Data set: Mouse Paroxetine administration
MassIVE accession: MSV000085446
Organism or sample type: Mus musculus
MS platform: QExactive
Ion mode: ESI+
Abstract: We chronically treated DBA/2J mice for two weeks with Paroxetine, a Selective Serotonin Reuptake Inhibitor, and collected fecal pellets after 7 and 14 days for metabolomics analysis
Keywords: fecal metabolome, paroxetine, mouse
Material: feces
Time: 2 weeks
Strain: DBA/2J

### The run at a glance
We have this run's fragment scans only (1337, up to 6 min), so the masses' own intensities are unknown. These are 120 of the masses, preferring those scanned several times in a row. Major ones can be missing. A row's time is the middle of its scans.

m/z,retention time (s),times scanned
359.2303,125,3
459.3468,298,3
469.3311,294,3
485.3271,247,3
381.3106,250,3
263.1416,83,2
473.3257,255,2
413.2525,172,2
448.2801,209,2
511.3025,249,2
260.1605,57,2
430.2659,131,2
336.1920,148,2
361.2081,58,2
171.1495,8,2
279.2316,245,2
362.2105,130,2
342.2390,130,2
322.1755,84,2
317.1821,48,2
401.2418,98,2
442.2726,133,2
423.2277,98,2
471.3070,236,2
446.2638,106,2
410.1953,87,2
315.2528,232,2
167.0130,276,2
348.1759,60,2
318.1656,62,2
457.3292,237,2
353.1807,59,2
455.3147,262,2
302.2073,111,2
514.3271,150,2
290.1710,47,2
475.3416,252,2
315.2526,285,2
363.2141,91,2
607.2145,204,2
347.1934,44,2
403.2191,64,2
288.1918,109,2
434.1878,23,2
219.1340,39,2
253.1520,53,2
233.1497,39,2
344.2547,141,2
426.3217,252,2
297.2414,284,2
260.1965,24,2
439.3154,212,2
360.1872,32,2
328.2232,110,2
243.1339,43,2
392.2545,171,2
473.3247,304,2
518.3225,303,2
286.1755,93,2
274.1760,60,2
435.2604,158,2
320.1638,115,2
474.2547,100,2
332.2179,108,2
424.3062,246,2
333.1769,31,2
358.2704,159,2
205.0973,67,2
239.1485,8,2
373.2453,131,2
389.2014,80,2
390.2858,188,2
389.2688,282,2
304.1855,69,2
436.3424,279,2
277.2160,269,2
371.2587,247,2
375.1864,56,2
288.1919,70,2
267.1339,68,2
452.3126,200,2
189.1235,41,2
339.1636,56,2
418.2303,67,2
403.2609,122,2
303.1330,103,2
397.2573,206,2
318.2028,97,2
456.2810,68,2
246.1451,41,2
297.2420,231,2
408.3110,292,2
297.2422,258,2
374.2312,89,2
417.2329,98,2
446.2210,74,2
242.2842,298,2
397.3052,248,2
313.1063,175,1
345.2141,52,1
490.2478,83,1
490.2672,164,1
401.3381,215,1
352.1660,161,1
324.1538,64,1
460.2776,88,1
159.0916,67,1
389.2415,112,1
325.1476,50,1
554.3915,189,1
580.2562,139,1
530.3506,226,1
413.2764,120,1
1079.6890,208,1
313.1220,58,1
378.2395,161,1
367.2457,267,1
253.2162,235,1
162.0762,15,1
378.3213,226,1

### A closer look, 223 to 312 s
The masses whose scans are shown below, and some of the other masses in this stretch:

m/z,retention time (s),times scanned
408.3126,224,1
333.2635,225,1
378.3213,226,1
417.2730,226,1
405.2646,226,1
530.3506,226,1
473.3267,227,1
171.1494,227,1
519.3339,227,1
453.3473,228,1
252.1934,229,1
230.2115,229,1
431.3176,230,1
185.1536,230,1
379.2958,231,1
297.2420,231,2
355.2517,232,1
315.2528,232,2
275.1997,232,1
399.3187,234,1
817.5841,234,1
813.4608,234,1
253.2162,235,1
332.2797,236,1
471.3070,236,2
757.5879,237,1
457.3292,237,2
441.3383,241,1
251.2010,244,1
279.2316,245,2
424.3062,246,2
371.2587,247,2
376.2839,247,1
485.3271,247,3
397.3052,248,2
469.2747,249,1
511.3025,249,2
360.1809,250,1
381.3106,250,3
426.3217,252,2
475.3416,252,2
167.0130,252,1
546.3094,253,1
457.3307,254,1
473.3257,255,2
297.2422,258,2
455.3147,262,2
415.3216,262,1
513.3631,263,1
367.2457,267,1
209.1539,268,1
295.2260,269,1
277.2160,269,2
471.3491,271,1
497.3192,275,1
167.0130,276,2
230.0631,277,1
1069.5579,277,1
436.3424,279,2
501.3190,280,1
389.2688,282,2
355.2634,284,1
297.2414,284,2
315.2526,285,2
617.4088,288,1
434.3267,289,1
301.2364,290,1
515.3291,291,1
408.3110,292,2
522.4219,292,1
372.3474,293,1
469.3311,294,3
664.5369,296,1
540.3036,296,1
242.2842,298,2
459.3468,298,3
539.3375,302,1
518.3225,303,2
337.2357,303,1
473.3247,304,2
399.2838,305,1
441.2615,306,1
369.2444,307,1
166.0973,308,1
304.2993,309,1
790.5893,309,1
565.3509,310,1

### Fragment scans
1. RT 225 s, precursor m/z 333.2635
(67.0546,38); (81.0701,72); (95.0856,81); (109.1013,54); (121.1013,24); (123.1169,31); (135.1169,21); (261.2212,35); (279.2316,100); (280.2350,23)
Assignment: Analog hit: 13,14-dihydro Prostaglandin F1-alpha | CCCCCC(O)CCC1C(O)CC(O)C1CCCCCCC(=O)O | [M+H]+ | delta -26.0157 | -C2H2. Ion C18H37O5+, neutral C18H36O5. Most simply C2H2 fewer, position undetermined. The scaffold is a hypothesis.
Assigned peaks: 279.2316 C18H31O2+; 261.2212 C18H29O+; 135.1169 C10H15+; 123.1169 C9H15+; 121.1013 C9H13+; 109.1013 C8H13+; 95.0856 C7H11+; 81.0701 C6H9+; 67.0546 C5H7+

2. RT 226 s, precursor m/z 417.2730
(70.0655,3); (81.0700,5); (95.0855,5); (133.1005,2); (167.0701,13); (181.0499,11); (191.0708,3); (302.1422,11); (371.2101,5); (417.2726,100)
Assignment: Composition C22H38N2NaO4+; not identified further. This ion alone may not settle the call. (p = 0.91).
Assigned peaks: 417.2726 C22H38N2NaO4+ (precursor); 191.0708 C11H11O3+; 181.0499 C9H9O4+; 167.0701 C9H11O3+; 133.1005 C10H13+; 95.0855 C7H11+; 81.0700 C6H9+; 70.0655 C4H8N+

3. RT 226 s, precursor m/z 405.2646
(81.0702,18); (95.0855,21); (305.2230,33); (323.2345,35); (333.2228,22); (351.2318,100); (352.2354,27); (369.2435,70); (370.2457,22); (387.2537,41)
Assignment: Formula C24H36O5, ion [M+H]+. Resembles 3a-7,12-diketo-cholanic-acid (CC(CCC(=O)O)C1CCC2C3C(=O)CC4CC(O)CCC4(C)C3CC(=O)C12C) but not peak for peak; possibly an isomer. Belongs to Steroids and steroid derivatives.
Assigned peaks: 387.2537 C24H35O4+; 369.2435 C24H33O3+; 351.2318 C24H31O2+; 333.2228 C24H29O+; 95.0855 C7H11+

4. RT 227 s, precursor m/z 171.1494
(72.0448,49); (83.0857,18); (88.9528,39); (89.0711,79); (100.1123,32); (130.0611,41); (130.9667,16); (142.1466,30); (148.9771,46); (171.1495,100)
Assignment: Likely 3-Cyclohexyl-1,1-dimethylurea, CN(C)C(=O)NC1CCCCC1 (C9H18N2O, [M+H]+). (p = 0.71).
Assigned peaks: 171.1495 C9H19N2O+ (precursor); 100.1123 C6H14N+; 89.0711 C3H9N2O+; 83.0857 C6H11+; 72.0448 C3H6NO+
Chance of each structure for C9H18N2O [M+H]+: 3-Cyclohexyl-1,1-dimethylurea, CN(C)C(=O)NC1CCCCC1 (0.71); something else (0.29)

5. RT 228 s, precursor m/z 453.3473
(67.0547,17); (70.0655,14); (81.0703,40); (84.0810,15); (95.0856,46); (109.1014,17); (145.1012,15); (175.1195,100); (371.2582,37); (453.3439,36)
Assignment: By mass alone: 145.1012 C11H13+, 109.1014 C8H13+, 95.0856 C7H11+, 84.0810 C5H10N+, 81.0703 C6H9+, 70.0655 C4H8N+, 67.0547 C5H7+. No formula scored well. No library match.

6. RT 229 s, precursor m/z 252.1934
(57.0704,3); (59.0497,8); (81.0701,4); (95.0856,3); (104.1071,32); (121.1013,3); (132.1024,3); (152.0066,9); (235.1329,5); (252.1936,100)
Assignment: Composition C13H27NNaO2+; not identified further. This ion alone may not settle the call. (p = 0.96).
Assigned peaks: 252.1936 C13H27NNaO2+ (precursor); 132.1024 C6H14NO2+; 121.1013 C9H13+; 104.1071 C5H14NO+; 95.0856 C7H11+; 81.0701 C6H9+; 59.0497 C3H7O+; 57.0704 C4H9+

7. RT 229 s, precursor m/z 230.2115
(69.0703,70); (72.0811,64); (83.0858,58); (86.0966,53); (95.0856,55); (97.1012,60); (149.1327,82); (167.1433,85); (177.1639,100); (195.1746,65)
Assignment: Composition C13H28NO2+; not identified further. (p = 0.98).
Assigned peaks: 195.1746 C13H23O+; 177.1639 C13H21+; 167.1433 C11H19O+; 149.1327 C11H17+; 97.1012 C7H13+; 95.0856 C7H11+; 83.0858 C6H11+; 69.0703 C5H9+

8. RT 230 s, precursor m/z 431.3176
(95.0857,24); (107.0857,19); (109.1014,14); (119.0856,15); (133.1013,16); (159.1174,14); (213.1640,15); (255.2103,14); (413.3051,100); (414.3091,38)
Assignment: [M+H-2H2O]+ of C27H46O6: CC(CCCC(CO)C(=O)O)C1CCC2C3C(O)CC4CC(O)CCC4(C)C3CC(O)C12C, or an isomer much like it. (p = 0.90). Likely class: Steroids and steroid derivatives.
Assigned peaks: 413.3051 C27H41O3+; 255.2103 C19H27+; 213.1640 C16H21+; 159.1174 C12H15+; 133.1013 C10H13+; 119.0856 C9H11+; 109.1014 C8H13+; 107.0857 C8H11+; 95.0857 C7H11+
Chance of each structure for C27H46O6 [M+H-2H2O]+: CC(CCCC(CO)C(=O)O)C1CCC2C3C(O)CC4CC(O)CCC4(C)C3CC(O)C12C (0.32); CC(CCC(O)C(C)C(=O)O)C1CCC2C3C(O)CC4CC(O)CCC4(C)C3CC(O)C12C (0.07); CC(CC(O)CC(C)C1CCC2C3C(O)CC4CC(O)CCC4(C)C3CC(O)C12C)C(=O)O (0.04); something else (0.57)

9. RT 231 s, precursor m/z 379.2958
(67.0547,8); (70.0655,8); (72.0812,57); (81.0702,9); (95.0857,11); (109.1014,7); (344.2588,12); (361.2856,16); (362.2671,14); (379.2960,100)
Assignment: Likely formula C22H38N2O3 ([M+H]+, ion C22H39N2O3+). (p = 0.84).
Assigned peaks: 379.2960 C22H39N2O3+ (precursor); 362.2671 C22H36NO3+; 361.2856 C22H37N2O2+; 344.2588 C22H34NO2+; 109.1014 C8H13+; 95.0857 C7H11+; 81.0702 C6H9+; 72.0812 C4H10N+; 70.0655 C4H8N+; 67.0547 C5H7+

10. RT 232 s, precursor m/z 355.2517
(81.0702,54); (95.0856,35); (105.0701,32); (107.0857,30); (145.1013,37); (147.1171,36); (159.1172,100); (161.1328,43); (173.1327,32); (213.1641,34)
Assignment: By mass alone: 161.1328 C12H17+, 147.1171 C11H15+, 145.1013 C11H13+, 107.0857 C8H11+, 105.0701 C8H9+, 95.0856 C7H11+, 81.0702 C6H9+. Candidate ion formulas, none certain: C19H36N2O2P+, score 0.15. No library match.

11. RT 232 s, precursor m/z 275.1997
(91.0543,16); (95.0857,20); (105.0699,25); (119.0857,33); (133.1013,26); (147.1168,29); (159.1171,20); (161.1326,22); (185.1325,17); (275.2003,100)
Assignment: Composition C18H27O2+; not identified further. (p = 1.00). Likely class: Fatty Acyls.
Assigned peaks: 275.2003 C18H27O2+ (precursor); 185.1325 C14H17+; 161.1326 C12H17+; 159.1171 C12H15+; 147.1168 C11H15+; 133.1013 C10H13+; 119.0857 C9H11+; 105.0699 C8H9+; 95.0857 C7H11+; 91.0543 C7H7+

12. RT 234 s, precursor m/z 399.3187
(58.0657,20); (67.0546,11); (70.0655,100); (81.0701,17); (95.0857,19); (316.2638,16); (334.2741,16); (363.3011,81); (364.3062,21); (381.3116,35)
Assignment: Likely formula C22H42N2O4 ([M+H]+, ion C22H43N2O4+). (p = 0.92).
Assigned peaks: 381.3116 C22H41N2O3+; 363.3011 C22H39N2O2+; 334.2741 C21H36NO2+; 316.2638 C21H34NO+; 95.0857 C7H11+; 81.0701 C6H9+; 70.0655 C4H8N+; 67.0546 C5H7+; 58.0657 C3H8N+

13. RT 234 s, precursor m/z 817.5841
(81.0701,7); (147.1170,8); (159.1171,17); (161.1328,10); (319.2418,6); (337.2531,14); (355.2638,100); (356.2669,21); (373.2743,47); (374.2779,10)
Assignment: Composition C48H81O10+; not identified further. (p = 1.00). Likely class: Steroids and steroid derivatives.
Assigned peaks: 373.2743 C24H37O3+; 355.2638 C24H35O2+; 337.2531 C24H33O+; 319.2418 C24H31+; 161.1328 C12H17+; 159.1171 C12H15+; 147.1170 C11H15+; 81.0701 C6H9+

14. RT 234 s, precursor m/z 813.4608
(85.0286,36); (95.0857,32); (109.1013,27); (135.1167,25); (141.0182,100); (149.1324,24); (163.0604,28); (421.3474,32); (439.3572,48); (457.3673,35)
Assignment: Tentatively Kudzusaponin SA1, CC1(C)CC2C3=CCC4C5(C)CCC(OC6OC(C(=O)O)C(O)C(O)C6OC6OC(CO)C(O)C(O)C6O)C(C)(CO)C5CCC4(C)C3(C)CCC2(C)C(O)C1O or a related isomer (C42H68O15, [M+H]+). (p = 0.52).
Assigned peaks: 457.3673 C30H49O3+; 439.3572 C30H47O2+; 421.3474 C30H45O+; 163.0604 C6H11O5+; 149.1324 C11H17+; 141.0182 C6H5O4+; 135.1167 C10H15+; 109.1013 C8H13+; 95.0857 C7H11+; 85.0286 C4H5O2+
Chance of each structure for C42H68O15 [M+H]+: Kudzusaponin SA1, CC1(C)CC2C3=CCC4C5(C)CCC(OC6OC(C(=O)O)C(O)C(O)C6OC6OC(CO)C(O)C(O)C6O)C(C)(CO)C5CCC4(C)C3(C)CCC2(C)C(O)C1O (0.09); CC1(CO)CCC2(CO)C(O)CC3(C)C(=CCC4C5(C)CCC(OC6OC(C(=O)O)C(O)C(OC7OC(CO)C(O)C(O)C7O)C6O)C(C)(C)C5CCC43C)C2C1 (0.05); something else (0.86)

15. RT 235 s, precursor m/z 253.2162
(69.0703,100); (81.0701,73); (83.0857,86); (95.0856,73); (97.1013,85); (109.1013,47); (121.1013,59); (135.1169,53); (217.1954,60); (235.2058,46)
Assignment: Composition C16H29O2+; not identified further. (p = 1.00). Likely class: Fatty Acyls.
Assigned peaks: 235.2058 C16H27O+; 217.1954 C16H25+; 135.1169 C10H15+; 121.1013 C9H13+; 109.1013 C8H13+; 97.1013 C7H13+; 95.0856 C7H11+; 83.0857 C6H11+; 81.0701 C6H9+; 69.0703 C5H9+

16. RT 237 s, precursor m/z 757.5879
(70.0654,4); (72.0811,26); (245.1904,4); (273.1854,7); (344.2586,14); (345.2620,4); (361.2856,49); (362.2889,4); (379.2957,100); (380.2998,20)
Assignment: Best ion formula, uncertain: C44H77N4O6+. (p = 0.70).
Assigned peaks: 379.2957 C22H39N2O3+; 361.2856 C22H37N2O2+; 344.2586 C22H34NO2+; 273.1854 C18H25O2+; 245.1904 C17H25O+; 72.0811 C4H10N+

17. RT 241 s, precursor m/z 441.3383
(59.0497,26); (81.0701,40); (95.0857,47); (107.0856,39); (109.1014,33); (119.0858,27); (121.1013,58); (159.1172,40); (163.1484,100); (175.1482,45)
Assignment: Best ion formula, uncertain: C29H45O3+. This scan alone may not settle the call. (p = 0.58).
Assigned peaks: 175.1482 C13H19+; 163.1484 C12H19+; 159.1172 C12H15+; 121.1013 C9H13+; 119.0858 C9H11+; 109.1014 C8H13+; 107.0856 C8H11+; 95.0857 C7H11+; 81.0701 C6H9+; 59.0497 C3H7O+

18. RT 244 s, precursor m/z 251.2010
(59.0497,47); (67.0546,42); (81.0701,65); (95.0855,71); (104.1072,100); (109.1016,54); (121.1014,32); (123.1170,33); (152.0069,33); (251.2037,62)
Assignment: Composition C16H27O2+; not identified further. (p = 1.00).
Assigned peaks: 251.2037 C16H27O2+ (precursor); 123.1170 C9H15+; 121.1014 C9H13+; 109.1016 C8H13+; 95.0855 C7H11+; 81.0701 C6H9+; 67.0546 C5H7+; 59.0497 C3H7O+

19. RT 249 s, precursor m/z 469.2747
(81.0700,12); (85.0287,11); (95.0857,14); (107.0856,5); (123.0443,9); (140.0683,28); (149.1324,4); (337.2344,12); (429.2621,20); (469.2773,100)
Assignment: Precursor loses C5H8O4 to 337.2344. By mass alone: 149.1324 C11H17+, 107.0856 C8H11+, 95.0857 C7H11+, 85.0287 C4H5O2+, 81.0700 C6H9+. No formula scored well. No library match.

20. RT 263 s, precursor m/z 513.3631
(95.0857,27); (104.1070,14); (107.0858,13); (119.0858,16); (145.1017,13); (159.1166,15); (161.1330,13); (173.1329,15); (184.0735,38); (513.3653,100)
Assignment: By mass alone: 173.1329 C13H17+, 161.1330 C12H17+, 159.1166 C12H15+, 145.1017 C11H13+, 119.0858 C9H11+, 107.0858 C8H11+, 104.1070 C5H14NO+, 95.0857 C7H11+. No formula scored well. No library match.

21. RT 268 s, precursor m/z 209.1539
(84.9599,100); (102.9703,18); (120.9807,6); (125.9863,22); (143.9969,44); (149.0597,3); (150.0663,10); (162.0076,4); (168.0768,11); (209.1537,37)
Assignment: Best ion formula, uncertain: C13H21O2+. This spectrum alone may not be enough to confirm it. Some main peaks are unassigned, so the spectrum may be mixed.

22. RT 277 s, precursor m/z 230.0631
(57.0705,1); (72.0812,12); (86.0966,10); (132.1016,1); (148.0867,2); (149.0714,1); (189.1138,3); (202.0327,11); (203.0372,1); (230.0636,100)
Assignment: Best ion formula, uncertain: C13H12NOS+. This spectrum alone may not be enough to confirm it.

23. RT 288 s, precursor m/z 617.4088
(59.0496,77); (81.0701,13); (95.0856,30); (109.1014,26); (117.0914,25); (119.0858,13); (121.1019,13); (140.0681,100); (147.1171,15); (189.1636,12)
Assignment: By mass alone: 147.1171 C11H15+, 121.1019 C9H13+, 119.0858 C9H11+, 109.1014 C8H13+, 95.0856 C7H11+, 81.0701 C6H9+, 59.0496 C3H7O+. No formula scored well. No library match.

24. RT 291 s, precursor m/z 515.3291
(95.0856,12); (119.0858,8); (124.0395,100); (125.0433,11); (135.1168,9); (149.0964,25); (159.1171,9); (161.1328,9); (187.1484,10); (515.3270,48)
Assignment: By mass alone: 161.1328 C12H17+, 159.1171 C12H15+, 135.1168 C10H15+, 119.0858 C9H11+, 95.0856 C7H11+. No formula scored well. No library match.

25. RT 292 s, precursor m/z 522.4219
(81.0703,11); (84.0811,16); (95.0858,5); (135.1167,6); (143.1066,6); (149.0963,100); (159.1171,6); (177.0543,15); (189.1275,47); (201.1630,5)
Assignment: By mass alone: 159.1171 C12H15+, 135.1167 C10H15+, 95.0858 C7H11+, 84.0811 C5H10N+, 81.0703 C6H9+. No formula scored well. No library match.

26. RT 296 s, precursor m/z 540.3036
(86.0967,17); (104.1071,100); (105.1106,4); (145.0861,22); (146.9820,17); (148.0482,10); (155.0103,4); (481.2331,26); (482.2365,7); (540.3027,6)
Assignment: Tentatively the lipid LPC 18:3 (C26H48NO7P, [M+Na]+). (p = 0.56).
Assigned peaks: 540.3027 C26H48NNaO7P+ (precursor); 481.2331 C23H39NaO7P+; 146.9820 C2H5NaO4P+; 145.0861 C7H13O3+; 104.1071 C5H14NO+; 86.0967 C5H12N+

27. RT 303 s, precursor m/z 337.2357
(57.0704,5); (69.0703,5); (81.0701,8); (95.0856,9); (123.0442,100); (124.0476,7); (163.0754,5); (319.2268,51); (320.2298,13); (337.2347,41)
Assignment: Likely formula C20H32O4 ([M+H]+, ion C20H33O4+). (p = 0.71).
Assigned peaks: 337.2347 C20H33O4+ (precursor); 319.2268 C20H31O3+; 163.0754 C10H11O2+; 123.0442 C7H7O2+; 95.0856 C7H11+; 81.0701 C6H9+; 69.0703 C5H9+; 57.0704 C4H9+

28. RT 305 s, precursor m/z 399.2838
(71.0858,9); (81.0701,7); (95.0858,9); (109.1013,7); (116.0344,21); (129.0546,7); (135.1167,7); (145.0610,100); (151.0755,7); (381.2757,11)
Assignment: Best ion formula, uncertain: C21H39N2O5+. This ion alone may not settle the call. (p = 0.54).
Assigned peaks: 381.2757 C21H37N2O4+; 151.0755 C9H11O2+; 145.0610 C5H9N2O3+; 135.1167 C10H15+; 129.0546 C6H9O3+; 116.0344 C4H6NO3+; 109.1013 C8H13+; 95.0858 C7H11+; 81.0701 C6H9+; 71.0858 C5H11+

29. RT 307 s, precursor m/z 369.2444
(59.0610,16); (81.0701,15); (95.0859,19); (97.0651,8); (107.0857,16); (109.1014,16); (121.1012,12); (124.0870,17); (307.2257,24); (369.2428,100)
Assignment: By mass alone: 121.1012 C9H13+, 109.1014 C8H13+, 107.0857 C8H11+, 95.0859 C7H11+, 81.0701 C6H9+, 59.0610 C2H7N2+. No formula scored well. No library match.

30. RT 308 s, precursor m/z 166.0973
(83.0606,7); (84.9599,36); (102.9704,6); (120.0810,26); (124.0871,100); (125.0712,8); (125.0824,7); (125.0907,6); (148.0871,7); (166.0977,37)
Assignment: Likely formula C8H11N3O ([M+H]+, ion C8H12N3O+). (p = 0.75).
Assigned peaks: 166.0977 C8H12N3O+ (precursor); 148.0871 C8H10N3+; 125.0712 C6H9N2O+; 124.0871 C6H10N3+; 83.0606 C4H7N2+

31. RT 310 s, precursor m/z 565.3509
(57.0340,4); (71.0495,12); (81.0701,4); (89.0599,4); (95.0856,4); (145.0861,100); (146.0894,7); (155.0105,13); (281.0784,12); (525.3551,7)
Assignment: Best ion formula, uncertain: C28H54O9P+.
Assigned peaks: 281.0784 C10H18O7P+; 155.0105 C3H8O5P+; 145.0861 C7H13O3+; 89.0599 C4H9O2+; 71.0495 C4H7O+

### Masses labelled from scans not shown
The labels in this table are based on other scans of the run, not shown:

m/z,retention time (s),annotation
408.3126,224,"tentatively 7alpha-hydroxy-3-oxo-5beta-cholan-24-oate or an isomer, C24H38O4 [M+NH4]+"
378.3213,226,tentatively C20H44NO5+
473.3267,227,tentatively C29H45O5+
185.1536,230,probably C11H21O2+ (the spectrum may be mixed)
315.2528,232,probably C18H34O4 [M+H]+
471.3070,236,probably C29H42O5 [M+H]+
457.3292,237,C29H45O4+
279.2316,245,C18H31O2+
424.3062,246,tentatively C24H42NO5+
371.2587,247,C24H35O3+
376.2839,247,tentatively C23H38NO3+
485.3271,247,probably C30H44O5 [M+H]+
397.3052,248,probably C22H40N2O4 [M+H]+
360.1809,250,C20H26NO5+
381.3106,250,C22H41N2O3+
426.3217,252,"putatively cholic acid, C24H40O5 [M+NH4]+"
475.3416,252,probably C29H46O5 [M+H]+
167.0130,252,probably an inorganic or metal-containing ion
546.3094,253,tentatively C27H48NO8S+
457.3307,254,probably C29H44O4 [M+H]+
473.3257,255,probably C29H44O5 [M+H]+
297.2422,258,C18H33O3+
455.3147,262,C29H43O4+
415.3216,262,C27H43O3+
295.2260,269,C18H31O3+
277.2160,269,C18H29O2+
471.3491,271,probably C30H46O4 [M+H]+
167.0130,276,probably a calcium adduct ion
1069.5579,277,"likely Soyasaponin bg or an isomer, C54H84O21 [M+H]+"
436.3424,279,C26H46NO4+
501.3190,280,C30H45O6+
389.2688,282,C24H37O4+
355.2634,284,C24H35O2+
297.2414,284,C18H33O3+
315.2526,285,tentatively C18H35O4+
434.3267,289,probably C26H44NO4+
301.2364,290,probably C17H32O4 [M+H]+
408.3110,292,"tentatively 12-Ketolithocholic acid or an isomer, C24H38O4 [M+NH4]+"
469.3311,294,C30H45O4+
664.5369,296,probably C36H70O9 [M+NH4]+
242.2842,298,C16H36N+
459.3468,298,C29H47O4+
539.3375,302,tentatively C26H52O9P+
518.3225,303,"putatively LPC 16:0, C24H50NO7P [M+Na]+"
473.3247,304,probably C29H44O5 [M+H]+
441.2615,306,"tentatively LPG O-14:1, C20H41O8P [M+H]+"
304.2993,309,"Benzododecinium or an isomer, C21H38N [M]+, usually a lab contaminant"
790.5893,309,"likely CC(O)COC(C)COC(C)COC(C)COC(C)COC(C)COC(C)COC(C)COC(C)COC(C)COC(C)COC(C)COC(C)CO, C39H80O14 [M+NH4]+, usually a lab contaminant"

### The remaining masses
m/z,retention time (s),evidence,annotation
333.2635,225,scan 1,probably C18H36O5 [M+H]+
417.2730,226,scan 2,probably C22H38N2NaO4+
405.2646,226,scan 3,"tentatively 3a-7,12-diketo-cholanic-acid or an isomer, C24H36O5 [M+H]+"
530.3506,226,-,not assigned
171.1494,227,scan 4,"likely 3-Cyclohexyl-1,1-dimethylurea, C9H18N2O [M+H]+"
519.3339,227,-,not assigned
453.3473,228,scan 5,not assigned
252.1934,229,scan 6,probably C13H27NNaO2+
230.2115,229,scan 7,C13H28NO2+
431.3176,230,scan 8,"CC(CCCC(CO)C(=O)O)C1CCC2C3C(O)CC4CC(O)CCC4(C)C3CC(O)C12C or an isomer, C27H46O6 [M+H-2H2O]+"
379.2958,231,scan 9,probably C22H38N2O3 [M+H]+
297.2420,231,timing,probably [M+H-H2O]+ of the molecule that gives 315.2528 (C18H34O4)
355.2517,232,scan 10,not assigned
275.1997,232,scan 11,C18H27O2+
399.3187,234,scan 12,probably C22H42N2O4 [M+H]+
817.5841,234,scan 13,C48H81O10+
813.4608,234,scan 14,"tentatively Kudzusaponin SA1 or an isomer, C42H68O15 [M+H]+"
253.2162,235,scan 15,C16H29O2+
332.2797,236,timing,probably [M+NH4]+ of the molecule that gives 315.2528 (C18H34O4)
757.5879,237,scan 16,tentatively C44H77N4O6+
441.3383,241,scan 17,tentatively C29H45O3+
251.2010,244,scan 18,C16H27O2+
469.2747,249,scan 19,not assigned
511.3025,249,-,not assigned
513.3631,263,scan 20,not assigned
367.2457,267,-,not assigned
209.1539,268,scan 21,tentatively C13H21O2+ (the spectrum may be mixed)
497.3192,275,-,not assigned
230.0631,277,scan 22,tentatively C13H12NOS+
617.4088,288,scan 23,not assigned
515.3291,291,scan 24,not assigned
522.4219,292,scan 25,not assigned
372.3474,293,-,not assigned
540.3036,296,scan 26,"tentatively LPC 18:3, C26H48NO7P [M+Na]+"
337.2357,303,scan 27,probably C20H32O4 [M+H]+
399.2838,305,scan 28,tentatively C21H39N2O5+
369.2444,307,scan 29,not assigned
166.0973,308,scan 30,probably C8H11N3O [M+H]+
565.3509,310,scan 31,tentatively C28H54O9P+

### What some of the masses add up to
- At 232 s, 3 masses probably come from one molecule, C18H34O4: 315.2528 [M+H]+, 332.2797 [M+NH4]+ and 297.2420 [M+H-H2O]+.